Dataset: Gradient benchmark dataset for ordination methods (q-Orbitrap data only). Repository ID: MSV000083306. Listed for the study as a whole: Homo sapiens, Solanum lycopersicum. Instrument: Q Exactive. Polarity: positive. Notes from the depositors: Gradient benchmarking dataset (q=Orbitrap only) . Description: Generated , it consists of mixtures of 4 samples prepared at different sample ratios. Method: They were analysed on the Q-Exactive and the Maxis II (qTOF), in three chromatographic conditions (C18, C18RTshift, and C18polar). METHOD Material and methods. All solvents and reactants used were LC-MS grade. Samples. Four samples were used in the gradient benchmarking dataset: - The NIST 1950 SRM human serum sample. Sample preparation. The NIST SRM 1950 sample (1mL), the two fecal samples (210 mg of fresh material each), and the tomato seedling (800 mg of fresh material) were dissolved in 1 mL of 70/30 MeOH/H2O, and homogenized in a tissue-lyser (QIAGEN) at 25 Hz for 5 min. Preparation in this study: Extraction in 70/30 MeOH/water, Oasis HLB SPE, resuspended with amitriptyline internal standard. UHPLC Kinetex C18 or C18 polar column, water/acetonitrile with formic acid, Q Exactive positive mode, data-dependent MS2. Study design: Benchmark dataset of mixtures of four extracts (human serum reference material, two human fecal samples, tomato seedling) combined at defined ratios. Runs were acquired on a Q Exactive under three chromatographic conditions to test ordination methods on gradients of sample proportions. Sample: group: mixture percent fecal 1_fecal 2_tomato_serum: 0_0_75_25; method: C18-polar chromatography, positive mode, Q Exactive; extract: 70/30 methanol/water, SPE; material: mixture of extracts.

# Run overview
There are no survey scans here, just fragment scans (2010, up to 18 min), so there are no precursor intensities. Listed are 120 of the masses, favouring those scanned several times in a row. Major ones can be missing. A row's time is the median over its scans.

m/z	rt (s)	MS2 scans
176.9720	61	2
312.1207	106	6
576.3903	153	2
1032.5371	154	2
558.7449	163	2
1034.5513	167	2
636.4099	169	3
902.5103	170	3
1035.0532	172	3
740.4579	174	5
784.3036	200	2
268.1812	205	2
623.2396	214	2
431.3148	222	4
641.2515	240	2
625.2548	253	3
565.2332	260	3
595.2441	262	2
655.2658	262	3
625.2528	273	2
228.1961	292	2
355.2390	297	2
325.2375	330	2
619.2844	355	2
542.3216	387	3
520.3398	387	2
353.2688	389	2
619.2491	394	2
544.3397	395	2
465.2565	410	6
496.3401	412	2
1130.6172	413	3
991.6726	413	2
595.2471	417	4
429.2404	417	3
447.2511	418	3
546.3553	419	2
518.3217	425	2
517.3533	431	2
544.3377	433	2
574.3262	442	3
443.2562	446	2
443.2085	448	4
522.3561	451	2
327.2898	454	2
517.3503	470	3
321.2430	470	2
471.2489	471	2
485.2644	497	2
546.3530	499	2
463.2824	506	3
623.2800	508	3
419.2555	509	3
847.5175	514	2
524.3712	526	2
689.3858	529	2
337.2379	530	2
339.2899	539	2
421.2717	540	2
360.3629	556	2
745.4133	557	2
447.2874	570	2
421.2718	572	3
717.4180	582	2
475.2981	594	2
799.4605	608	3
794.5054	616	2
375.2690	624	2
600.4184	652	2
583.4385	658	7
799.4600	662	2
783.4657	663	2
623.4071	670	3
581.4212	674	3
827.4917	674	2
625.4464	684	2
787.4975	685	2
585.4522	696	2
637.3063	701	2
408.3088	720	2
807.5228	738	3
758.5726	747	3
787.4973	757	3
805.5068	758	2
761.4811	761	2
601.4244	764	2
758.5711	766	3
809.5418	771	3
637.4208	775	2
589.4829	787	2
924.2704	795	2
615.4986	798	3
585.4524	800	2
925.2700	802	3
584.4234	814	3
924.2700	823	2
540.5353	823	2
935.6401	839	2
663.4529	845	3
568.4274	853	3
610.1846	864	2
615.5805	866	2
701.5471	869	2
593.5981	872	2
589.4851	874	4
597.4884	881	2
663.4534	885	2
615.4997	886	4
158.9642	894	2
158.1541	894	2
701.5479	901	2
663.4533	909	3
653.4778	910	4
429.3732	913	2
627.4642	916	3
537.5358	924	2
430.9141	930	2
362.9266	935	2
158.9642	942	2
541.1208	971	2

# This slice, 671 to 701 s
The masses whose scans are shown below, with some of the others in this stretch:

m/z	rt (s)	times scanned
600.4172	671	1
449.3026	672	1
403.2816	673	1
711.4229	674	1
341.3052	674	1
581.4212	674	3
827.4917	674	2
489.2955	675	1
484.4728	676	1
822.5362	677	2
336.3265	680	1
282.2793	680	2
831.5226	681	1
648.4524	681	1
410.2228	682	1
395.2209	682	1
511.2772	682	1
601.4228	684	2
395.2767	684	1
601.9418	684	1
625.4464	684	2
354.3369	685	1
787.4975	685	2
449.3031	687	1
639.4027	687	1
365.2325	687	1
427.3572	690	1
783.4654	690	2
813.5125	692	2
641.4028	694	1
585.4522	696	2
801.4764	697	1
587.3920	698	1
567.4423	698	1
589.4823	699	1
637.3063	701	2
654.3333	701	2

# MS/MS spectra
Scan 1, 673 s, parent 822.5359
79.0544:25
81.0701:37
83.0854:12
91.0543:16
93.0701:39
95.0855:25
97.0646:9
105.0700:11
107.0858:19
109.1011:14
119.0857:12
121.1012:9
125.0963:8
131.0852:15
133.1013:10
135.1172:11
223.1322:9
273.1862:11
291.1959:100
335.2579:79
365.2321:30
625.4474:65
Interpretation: Ion C45H76NO12+, likely [M+NH4]+ of C45H72O12; structure open.
Peaks: 79.0544 C6H7+; 81.0701 C6H9+; 83.0854 C6H11+; 91.0543 C7H7+; 93.0701 C7H9+; 95.0855 C7H11+; 97.0646 C6H9O+; 105.0700 C8H9+; 107.0858 C8H11+; 109.1011 C8H13+; 119.0857 C9H11+; 125.0963 C8H13O+; 131.0852 C10H11+; 133.1013 C10H13+; 135.1172 C10H15+; 223.1322 C13H19O3+; 291.1959 C18H27O3+; 335.2579 C21H35O3+; 365.2321 C21H33O5+; 625.4474 C39H61O6+

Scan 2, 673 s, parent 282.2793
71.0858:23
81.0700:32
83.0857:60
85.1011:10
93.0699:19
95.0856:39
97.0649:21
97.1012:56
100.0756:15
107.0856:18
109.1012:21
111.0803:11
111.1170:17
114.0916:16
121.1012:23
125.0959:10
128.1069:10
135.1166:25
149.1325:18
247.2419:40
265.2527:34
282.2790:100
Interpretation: A weak lead: FA 18:1 amide, C18H35NO, [M+H]+.
Peaks: 71.0858 C5H11+; 81.0700 C6H9+; 83.0857 C6H11+; 85.1011 C6H13+; 93.0699 C7H9+; 95.0856 C7H11+; 97.0649 C6H9O+; 97.1012 C7H13+; 100.0756 C5H10NO+; 107.0856 C8H11+; 109.1012 C8H13+; 111.0803 C7H11O+; 111.1170 C8H15+; 114.0916 C6H12NO+; 125.0959 C8H13O+; 128.1069 C7H14NO+; 135.1166 C10H15+; 149.1325 C11H17+; 247.2419 C18H31+ loss of H2O + NH3; 265.2527 C18H33O+ loss of NH3; 282.2790 precursor

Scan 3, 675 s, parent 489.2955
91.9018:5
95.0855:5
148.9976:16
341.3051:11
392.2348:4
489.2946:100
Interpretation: Best ion formula, uncertain: C23H47NaO7P+.
Peaks: 95.0855 C7H11+; 148.9976 C2H7NaO4P+; 341.3051 C21H41O3+; 489.2946 precursor

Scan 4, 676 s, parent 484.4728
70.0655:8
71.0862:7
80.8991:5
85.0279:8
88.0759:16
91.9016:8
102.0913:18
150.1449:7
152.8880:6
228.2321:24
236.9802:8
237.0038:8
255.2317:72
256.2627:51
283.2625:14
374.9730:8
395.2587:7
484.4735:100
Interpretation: Best ion formula, uncertain: C30H62NO3+.
Peaks: 70.0655 C4H8N+; 71.0862 C5H11+; 85.0279 C4H5O2+; 88.0759 C4H10NO+; 102.0913 C5H12NO+; 228.2321 C14H30NO+; 255.2317 C16H31O2+; 256.2627 C16H34NO+; 283.2625 C18H35O2+; 484.4735 precursor

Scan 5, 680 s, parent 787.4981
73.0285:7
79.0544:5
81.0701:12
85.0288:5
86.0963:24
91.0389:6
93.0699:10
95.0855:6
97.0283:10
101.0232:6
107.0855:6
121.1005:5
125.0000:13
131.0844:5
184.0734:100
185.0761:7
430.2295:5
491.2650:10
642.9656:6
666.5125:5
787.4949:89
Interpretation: Low-mass fragments fit 107.0855 C8H11+, 101.0232 C4H5O3+, 97.0283 C5H5O2+, 95.0855 C7H11+, 93.0699 C7H9+, 91.0389 C3H7O3+, 86.0963 C5H12N+, 81.0701 C6H9+, 79.0544 C6H7+, 73.0285 C3H5O2+. Formula: undetermined. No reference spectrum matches.

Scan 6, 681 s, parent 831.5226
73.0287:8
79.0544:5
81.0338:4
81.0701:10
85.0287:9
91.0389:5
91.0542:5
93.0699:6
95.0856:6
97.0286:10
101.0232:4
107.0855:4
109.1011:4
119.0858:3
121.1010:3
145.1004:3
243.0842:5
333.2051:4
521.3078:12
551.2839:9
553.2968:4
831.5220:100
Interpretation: Low-mass fragments fit 119.0858 C9H11+, 109.1011 C8H13+, 107.0855 C8H11+, 101.0232 C4H5O3+, 97.0286 C5H5O2+, 95.0856 C7H11+, 93.0699 C7H9+, 91.0542 C7H7+, 91.0389 C3H7O3+, 85.0287 C4H5O2+, 81.0701 C6H9+, 81.0338 C5H5O+, 79.0544 C6H7+, 73.0287 C3H5O2+. Formula: undetermined. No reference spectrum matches.

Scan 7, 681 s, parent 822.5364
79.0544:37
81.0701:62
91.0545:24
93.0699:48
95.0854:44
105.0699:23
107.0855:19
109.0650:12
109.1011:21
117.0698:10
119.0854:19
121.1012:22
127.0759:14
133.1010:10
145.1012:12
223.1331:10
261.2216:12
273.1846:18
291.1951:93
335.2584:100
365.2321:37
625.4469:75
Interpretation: Ion C45H76NO12+, likely [M+NH4]+ of C45H72O12; structure open.
Peaks: 79.0544 C6H7+; 81.0701 C6H9+; 91.0545 C7H7+; 93.0699 C7H9+; 95.0854 C7H11+; 105.0699 C8H9+; 107.0855 C8H11+; 109.0650 C7H9O+; 109.1011 C8H13+; 117.0698 C9H9+; 119.0854 C9H11+; 127.0759 C7H11O2+; 133.1010 C10H13+; 145.1012 C11H13+; 223.1331 C13H19O3+; 261.2216 C18H29O+; 273.1846 C18H25O2+; 291.1951 C18H27O3+; 335.2584 C21H35O3+; 365.2321 C21H33O5+; 625.4469 C39H61O6+

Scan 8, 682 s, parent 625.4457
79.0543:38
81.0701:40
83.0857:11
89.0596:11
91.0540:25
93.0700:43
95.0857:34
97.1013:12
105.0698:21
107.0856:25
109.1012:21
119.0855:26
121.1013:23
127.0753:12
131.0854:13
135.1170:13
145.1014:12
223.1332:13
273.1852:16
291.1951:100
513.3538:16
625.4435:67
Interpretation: Best ion formula, uncertain: C39H61O6+.
Peaks: 79.0543 C6H7+; 81.0701 C6H9+; 83.0857 C6H11+; 91.0540 C7H7+; 93.0700 C7H9+; 95.0857 C7H11+; 97.1013 C7H13+; 105.0698 C8H9+; 107.0856 C8H11+; 109.1012 C8H13+; 119.0855 C9H11+; 127.0753 C7H11O2+; 131.0854 C10H11+; 135.1170 C10H15+; 145.1014 C11H13+; 223.1332 C13H19O3+; 273.1852 C18H25O2+; 291.1951 C18H27O3+; 625.4435 precursor

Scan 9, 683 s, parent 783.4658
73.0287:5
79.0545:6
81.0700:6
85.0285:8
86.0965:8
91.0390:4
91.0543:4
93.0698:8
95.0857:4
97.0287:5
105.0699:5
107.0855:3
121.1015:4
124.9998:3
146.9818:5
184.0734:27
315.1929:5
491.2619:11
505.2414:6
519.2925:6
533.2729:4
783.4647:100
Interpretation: Low-mass fragments fit 107.0855 C8H11+, 105.0699 C8H9+, 97.0287 C5H5O2+, 95.0857 C7H11+, 93.0698 C7H9+, 91.0543 C7H7+, 91.0390 C3H7O3+, 86.0965 C5H12N+, 85.0285 C4H5O2+, 81.0700 C6H9+, 79.0545 C6H7+, 73.0287 C3H5O2+. Formula: undetermined. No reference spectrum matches.

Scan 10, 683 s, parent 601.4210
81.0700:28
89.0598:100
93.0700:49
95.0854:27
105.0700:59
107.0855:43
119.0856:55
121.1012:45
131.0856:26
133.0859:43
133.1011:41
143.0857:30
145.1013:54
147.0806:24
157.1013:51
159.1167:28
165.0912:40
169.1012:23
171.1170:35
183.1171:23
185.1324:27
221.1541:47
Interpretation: Low-mass fragments fit 171.1170 C13H15+, 169.1012 C13H13+, 165.0912 C10H13O2+, 159.1167 C12H15+, 157.1013 C12H13+, 145.1013 C11H13+, 143.0857 C11H11+, 133.1011 C10H13+, 133.0859 C6H13O3+, 131.0856 C10H11+, 119.0856 C9H11+, 107.0855 C8H11+, 105.0700 C8H9+, 95.0854 C7H11+, 93.0700 C7H9+, 89.0598 C4H9O2+, 81.0700 C6H9+. Formula: undetermined. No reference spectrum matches.

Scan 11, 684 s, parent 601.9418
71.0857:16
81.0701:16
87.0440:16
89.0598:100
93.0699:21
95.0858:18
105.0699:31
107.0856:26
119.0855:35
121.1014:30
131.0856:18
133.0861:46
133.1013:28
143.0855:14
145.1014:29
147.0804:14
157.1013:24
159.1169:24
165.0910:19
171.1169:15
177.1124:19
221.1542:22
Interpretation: Low-mass fragments fit 171.1169 C13H15+, 159.1169 C12H15+, 157.1013 C12H13+, 145.1014 C11H13+, 143.0855 C11H11+, 133.1013 C10H13+, 133.0861 C6H13O3+, 131.0856 C10H11+, 119.0855 C9H11+, 107.0856 C8H11+, 105.0699 C8H9+, 95.0858 C7H11+, 93.0699 C7H9+, 89.0598 C4H9O2+, 87.0440 C4H7O2+, 81.0701 C6H9+, 71.0857 C5H11+. Formula: undetermined. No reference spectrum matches.

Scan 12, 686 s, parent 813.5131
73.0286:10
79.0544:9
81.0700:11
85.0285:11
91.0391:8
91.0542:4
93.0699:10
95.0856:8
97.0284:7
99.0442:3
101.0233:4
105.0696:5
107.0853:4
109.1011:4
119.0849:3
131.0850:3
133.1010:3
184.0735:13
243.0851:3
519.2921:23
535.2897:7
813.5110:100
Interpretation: Low-mass fragments fit 133.1010 C10H13+, 109.1011 C8H13+, 107.0853 C8H11+, 105.0696 C8H9+, 101.0233 C4H5O3+, 99.0442 C5H7O2+, 97.0284 C5H5O2+, 95.0856 C7H11+, 93.0699 C7H9+, 91.0542 C7H7+, 91.0391 C3H7O3+, 85.0285 C4H5O2+, 81.0700 C6H9+, 79.0544 C6H7+, 73.0286 C3H5O2+. Formula: undetermined. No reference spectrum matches.

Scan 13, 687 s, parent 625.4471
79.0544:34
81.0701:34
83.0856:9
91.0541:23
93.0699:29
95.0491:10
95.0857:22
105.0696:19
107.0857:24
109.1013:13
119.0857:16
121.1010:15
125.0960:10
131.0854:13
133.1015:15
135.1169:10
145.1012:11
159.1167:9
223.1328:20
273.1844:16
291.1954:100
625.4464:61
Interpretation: Best ion formula, uncertain: C39H61O6+.
Peaks: 79.0544 C6H7+; 81.0701 C6H9+; 83.0856 C6H11+; 91.0541 C7H7+; 93.0699 C7H9+; 95.0491 C6H7O+; 95.0857 C7H11+; 105.0696 C8H9+; 107.0857 C8H11+; 109.1013 C8H13+; 119.0857 C9H11+; 125.0960 C8H13O+; 131.0854 C10H11+; 133.1015 C10H13+; 135.1169 C10H15+; 145.1012 C11H13+; 159.1167 C12H15+; 223.1328 C13H19O3+; 273.1844 C18H25O2+; 291.1954 C18H27O3+; 625.4464 precursor

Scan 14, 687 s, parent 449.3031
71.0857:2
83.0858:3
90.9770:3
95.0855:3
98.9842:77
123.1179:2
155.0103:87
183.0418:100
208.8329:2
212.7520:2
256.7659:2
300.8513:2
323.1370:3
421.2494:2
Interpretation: Tentative formulas, best first: C23H46O6P+ 0.75; C28H42NaO3+ 0.08. If right, neutral C23H45O6P, [M+H]+. Under C23H46O6P+: peaks explained: 183.0418 C5H12O5P+, 155.0103 C3H8O5P+, 98.9842 H4O4P+. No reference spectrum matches.

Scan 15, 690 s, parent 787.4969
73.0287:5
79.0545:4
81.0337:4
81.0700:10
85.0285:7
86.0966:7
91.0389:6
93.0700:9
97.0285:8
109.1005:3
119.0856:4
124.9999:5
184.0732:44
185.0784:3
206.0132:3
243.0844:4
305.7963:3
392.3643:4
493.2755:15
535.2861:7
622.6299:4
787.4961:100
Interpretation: Low-mass fragments fit 119.0856 C9H11+, 97.0285 C5H5O2+, 93.0700 C7H9+, 91.0389 C3H7O3+, 86.0966 C5H12N+, 85.0285 C4H5O2+, 81.0700 C6H9+, 81.0337 C5H5O+, 79.0545 C6H7+, 73.0287 C3H5O2+. Formula: undetermined. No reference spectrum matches.

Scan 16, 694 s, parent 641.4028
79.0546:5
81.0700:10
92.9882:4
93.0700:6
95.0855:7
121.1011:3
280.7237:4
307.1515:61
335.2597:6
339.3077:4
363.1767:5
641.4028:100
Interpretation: Ion C36H58NaO8+, likely [M+Na]+ of C36H58O8; structure open.
Peaks: 79.0546 C6H7+; 81.0700 C6H9+; 93.0700 C7H9+; 95.0855 C7H11+; 307.1515 C15H24NaO5+; 363.1767 C18H28NaO6+; 641.4028 precursor

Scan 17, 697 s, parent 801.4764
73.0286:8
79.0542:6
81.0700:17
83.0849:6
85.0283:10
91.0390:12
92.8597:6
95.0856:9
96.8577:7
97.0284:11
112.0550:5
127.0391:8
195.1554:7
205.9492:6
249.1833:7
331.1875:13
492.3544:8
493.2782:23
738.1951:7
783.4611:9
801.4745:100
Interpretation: Best ion formula, uncertain: C43H70NaO12+.
Peaks: 73.0286 C3H5O2+; 79.0542 C6H7+; 81.0700 C6H9+; 83.0849 C6H11+; 85.0283 C4H5O2+; 91.0390 C3H7O3+; 95.0856 C7H11+; 97.0284 C5H5O2+; 127.0391 C6H7O3+; 249.1833 C14H26NaO2+; 331.1875 C18H28NaO4+; 801.4745 precursor

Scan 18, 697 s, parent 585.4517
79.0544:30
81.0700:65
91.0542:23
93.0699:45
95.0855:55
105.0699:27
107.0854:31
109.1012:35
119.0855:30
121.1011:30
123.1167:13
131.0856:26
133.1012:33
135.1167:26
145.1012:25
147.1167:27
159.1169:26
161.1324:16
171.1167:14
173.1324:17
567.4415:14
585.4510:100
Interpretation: Composition C37H61O5+; not identified further.
Peaks: 79.0544 C6H7+; 81.0700 C6H9+; 91.0542 C7H7+; 93.0699 C7H9+; 95.0855 C7H11+; 105.0699 C8H9+; 107.0854 C8H11+; 109.1012 C8H13+; 119.0855 C9H11+; 123.1167 C9H15+; 131.0856 C10H11+; 133.1012 C10H13+; 135.1167 C10H15+; 145.1012 C11H13+; 147.1167 C11H15+; 159.1169 C12H15+; 161.1324 C12H17+; 171.1167 C13H15+; 173.1324 C13H17+; 567.4415 C37H59O4+ loss of H2O; 585.4510 precursor

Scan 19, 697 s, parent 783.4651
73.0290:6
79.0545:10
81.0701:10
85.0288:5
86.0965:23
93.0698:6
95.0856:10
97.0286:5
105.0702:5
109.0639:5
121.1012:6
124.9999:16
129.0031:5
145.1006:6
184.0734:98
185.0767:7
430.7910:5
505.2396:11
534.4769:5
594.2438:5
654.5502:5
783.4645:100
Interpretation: Low-mass fragments fit 97.0286 C5H5O2+, 95.0856 C7H11+, 93.0698 C7H9+, 86.0965 C5H12N+, 85.0288 C4H5O2+, 81.0701 C6H9+, 79.0545 C6H7+, 73.0290 C3H5O2+. Formula: undetermined. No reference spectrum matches.

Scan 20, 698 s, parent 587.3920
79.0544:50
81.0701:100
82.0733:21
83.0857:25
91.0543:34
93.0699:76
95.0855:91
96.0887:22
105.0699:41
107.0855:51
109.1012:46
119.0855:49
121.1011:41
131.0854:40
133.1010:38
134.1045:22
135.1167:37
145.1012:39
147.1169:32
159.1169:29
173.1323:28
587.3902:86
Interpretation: Low-mass fragments fit 173.1323 C13H17+, 159.1169 C12H15+, 147.1169 C11H15+, 145.1012 C11H13+, 135.1167 C10H15+, 133.1010 C10H13+, 131.0854 C10H11+, 119.0855 C9H11+, 109.1012 C8H13+, 107.0855 C8H11+, 105.0699 C8H9+, 95.0855 C7H11+, 93.0699 C7H9+, 91.0543 C7H7+, 83.0857 C6H11+, 81.0701 C6H9+, 79.0544 C6H7+. Tentative formulas, best first: C28H60O10P+ 0.23; C33H56NaO7+ 0.20. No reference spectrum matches.

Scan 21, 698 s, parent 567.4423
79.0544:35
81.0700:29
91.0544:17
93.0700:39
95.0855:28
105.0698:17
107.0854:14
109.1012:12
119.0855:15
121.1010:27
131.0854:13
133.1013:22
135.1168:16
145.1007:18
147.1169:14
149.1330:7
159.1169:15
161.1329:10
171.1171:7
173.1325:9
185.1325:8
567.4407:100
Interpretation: Composition C37H59O4+; not identified further.
Peaks: 79.0544 C6H7+; 81.0700 C6H9+; 91.0544 C7H7+; 93.0700 C7H9+; 95.0855 C7H11+; 105.0698 C8H9+; 107.0854 C8H11+; 109.1012 C8H13+; 119.0855 C9H11+; 131.0854 C10H11+; 133.1013 C10H13+; 135.1168 C10H15+; 145.1007 C11H13+; 147.1169 C11H15+; 149.1330 C11H17+; 159.1169 C12H15+; 161.1329 C12H17+; 171.1171 C13H15+; 173.1325 C13H17+; 185.1325 C14H17+; 567.4407 precursor

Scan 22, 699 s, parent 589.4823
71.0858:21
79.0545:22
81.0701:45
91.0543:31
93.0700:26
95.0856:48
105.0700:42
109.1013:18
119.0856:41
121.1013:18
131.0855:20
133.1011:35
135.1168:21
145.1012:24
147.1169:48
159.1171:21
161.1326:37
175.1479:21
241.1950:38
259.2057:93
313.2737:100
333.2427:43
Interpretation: Ion C37H65O5+, likely [M+H]+ of C37H64O5; structure open.
Peaks: 71.0858 C5H11+; 79.0545 C6H7+; 81.0701 C6H9+; 91.0543 C7H7+; 93.0700 C7H9+; 95.0856 C7H11+; 105.0700 C8H9+; 109.1013 C8H13+; 119.0856 C9H11+; 131.0855 C10H11+; 133.1011 C10H13+; 135.1168 C10H15+; 145.1012 C11H13+; 147.1169 C11H15+; 159.1171 C12H15+; 161.1326 C12H17+; 175.1479 C13H19+; 241.1950 C18H25+; 259.2057 C18H27O+; 313.2737 C19H37O3+; 333.2427 C21H33O3+

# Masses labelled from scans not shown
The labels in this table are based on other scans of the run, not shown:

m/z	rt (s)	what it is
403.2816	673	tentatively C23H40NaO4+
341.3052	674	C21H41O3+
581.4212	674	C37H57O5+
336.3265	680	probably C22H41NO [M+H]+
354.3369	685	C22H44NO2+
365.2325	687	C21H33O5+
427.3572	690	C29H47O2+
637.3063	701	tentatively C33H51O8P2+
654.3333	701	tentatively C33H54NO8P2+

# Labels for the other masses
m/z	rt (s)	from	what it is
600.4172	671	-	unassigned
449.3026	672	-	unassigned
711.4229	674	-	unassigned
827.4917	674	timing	probably [M+Na]+ of the molecule that gives 822.5362 (C45H72O12)
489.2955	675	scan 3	tentatively C23H47NaO7P+
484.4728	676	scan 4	tentatively C30H62NO3+
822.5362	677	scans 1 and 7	probably C45H72O12 [M+NH4]+
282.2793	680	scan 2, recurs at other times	tentatively FA 18:1 amide, C18H35NO [M+H]+, usually a lab contaminant (perhaps background, or a peak's tail)
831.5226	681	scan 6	unassigned
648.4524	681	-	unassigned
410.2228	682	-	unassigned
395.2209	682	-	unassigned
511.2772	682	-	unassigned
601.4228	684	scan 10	unassigned
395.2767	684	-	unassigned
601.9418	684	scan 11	unassigned
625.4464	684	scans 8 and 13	tentatively C39H61O6+
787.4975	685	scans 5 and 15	unassigned
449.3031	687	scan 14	unassigned
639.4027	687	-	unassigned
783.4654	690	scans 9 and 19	unassigned
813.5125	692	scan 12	unassigned
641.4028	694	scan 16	probably C36H58O8 [M+Na]+
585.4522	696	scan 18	C37H61O5+
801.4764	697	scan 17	tentatively C43H70NaO12+
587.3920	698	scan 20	unassigned
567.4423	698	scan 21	C37H59O4+
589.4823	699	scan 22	probably C37H64O5 [M+H]+

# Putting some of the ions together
- At 677 s, 2 masses probably come from one molecule, C45H72O12: 822.5362 [M+NH4]+ and 827.4917 [M+Na]+.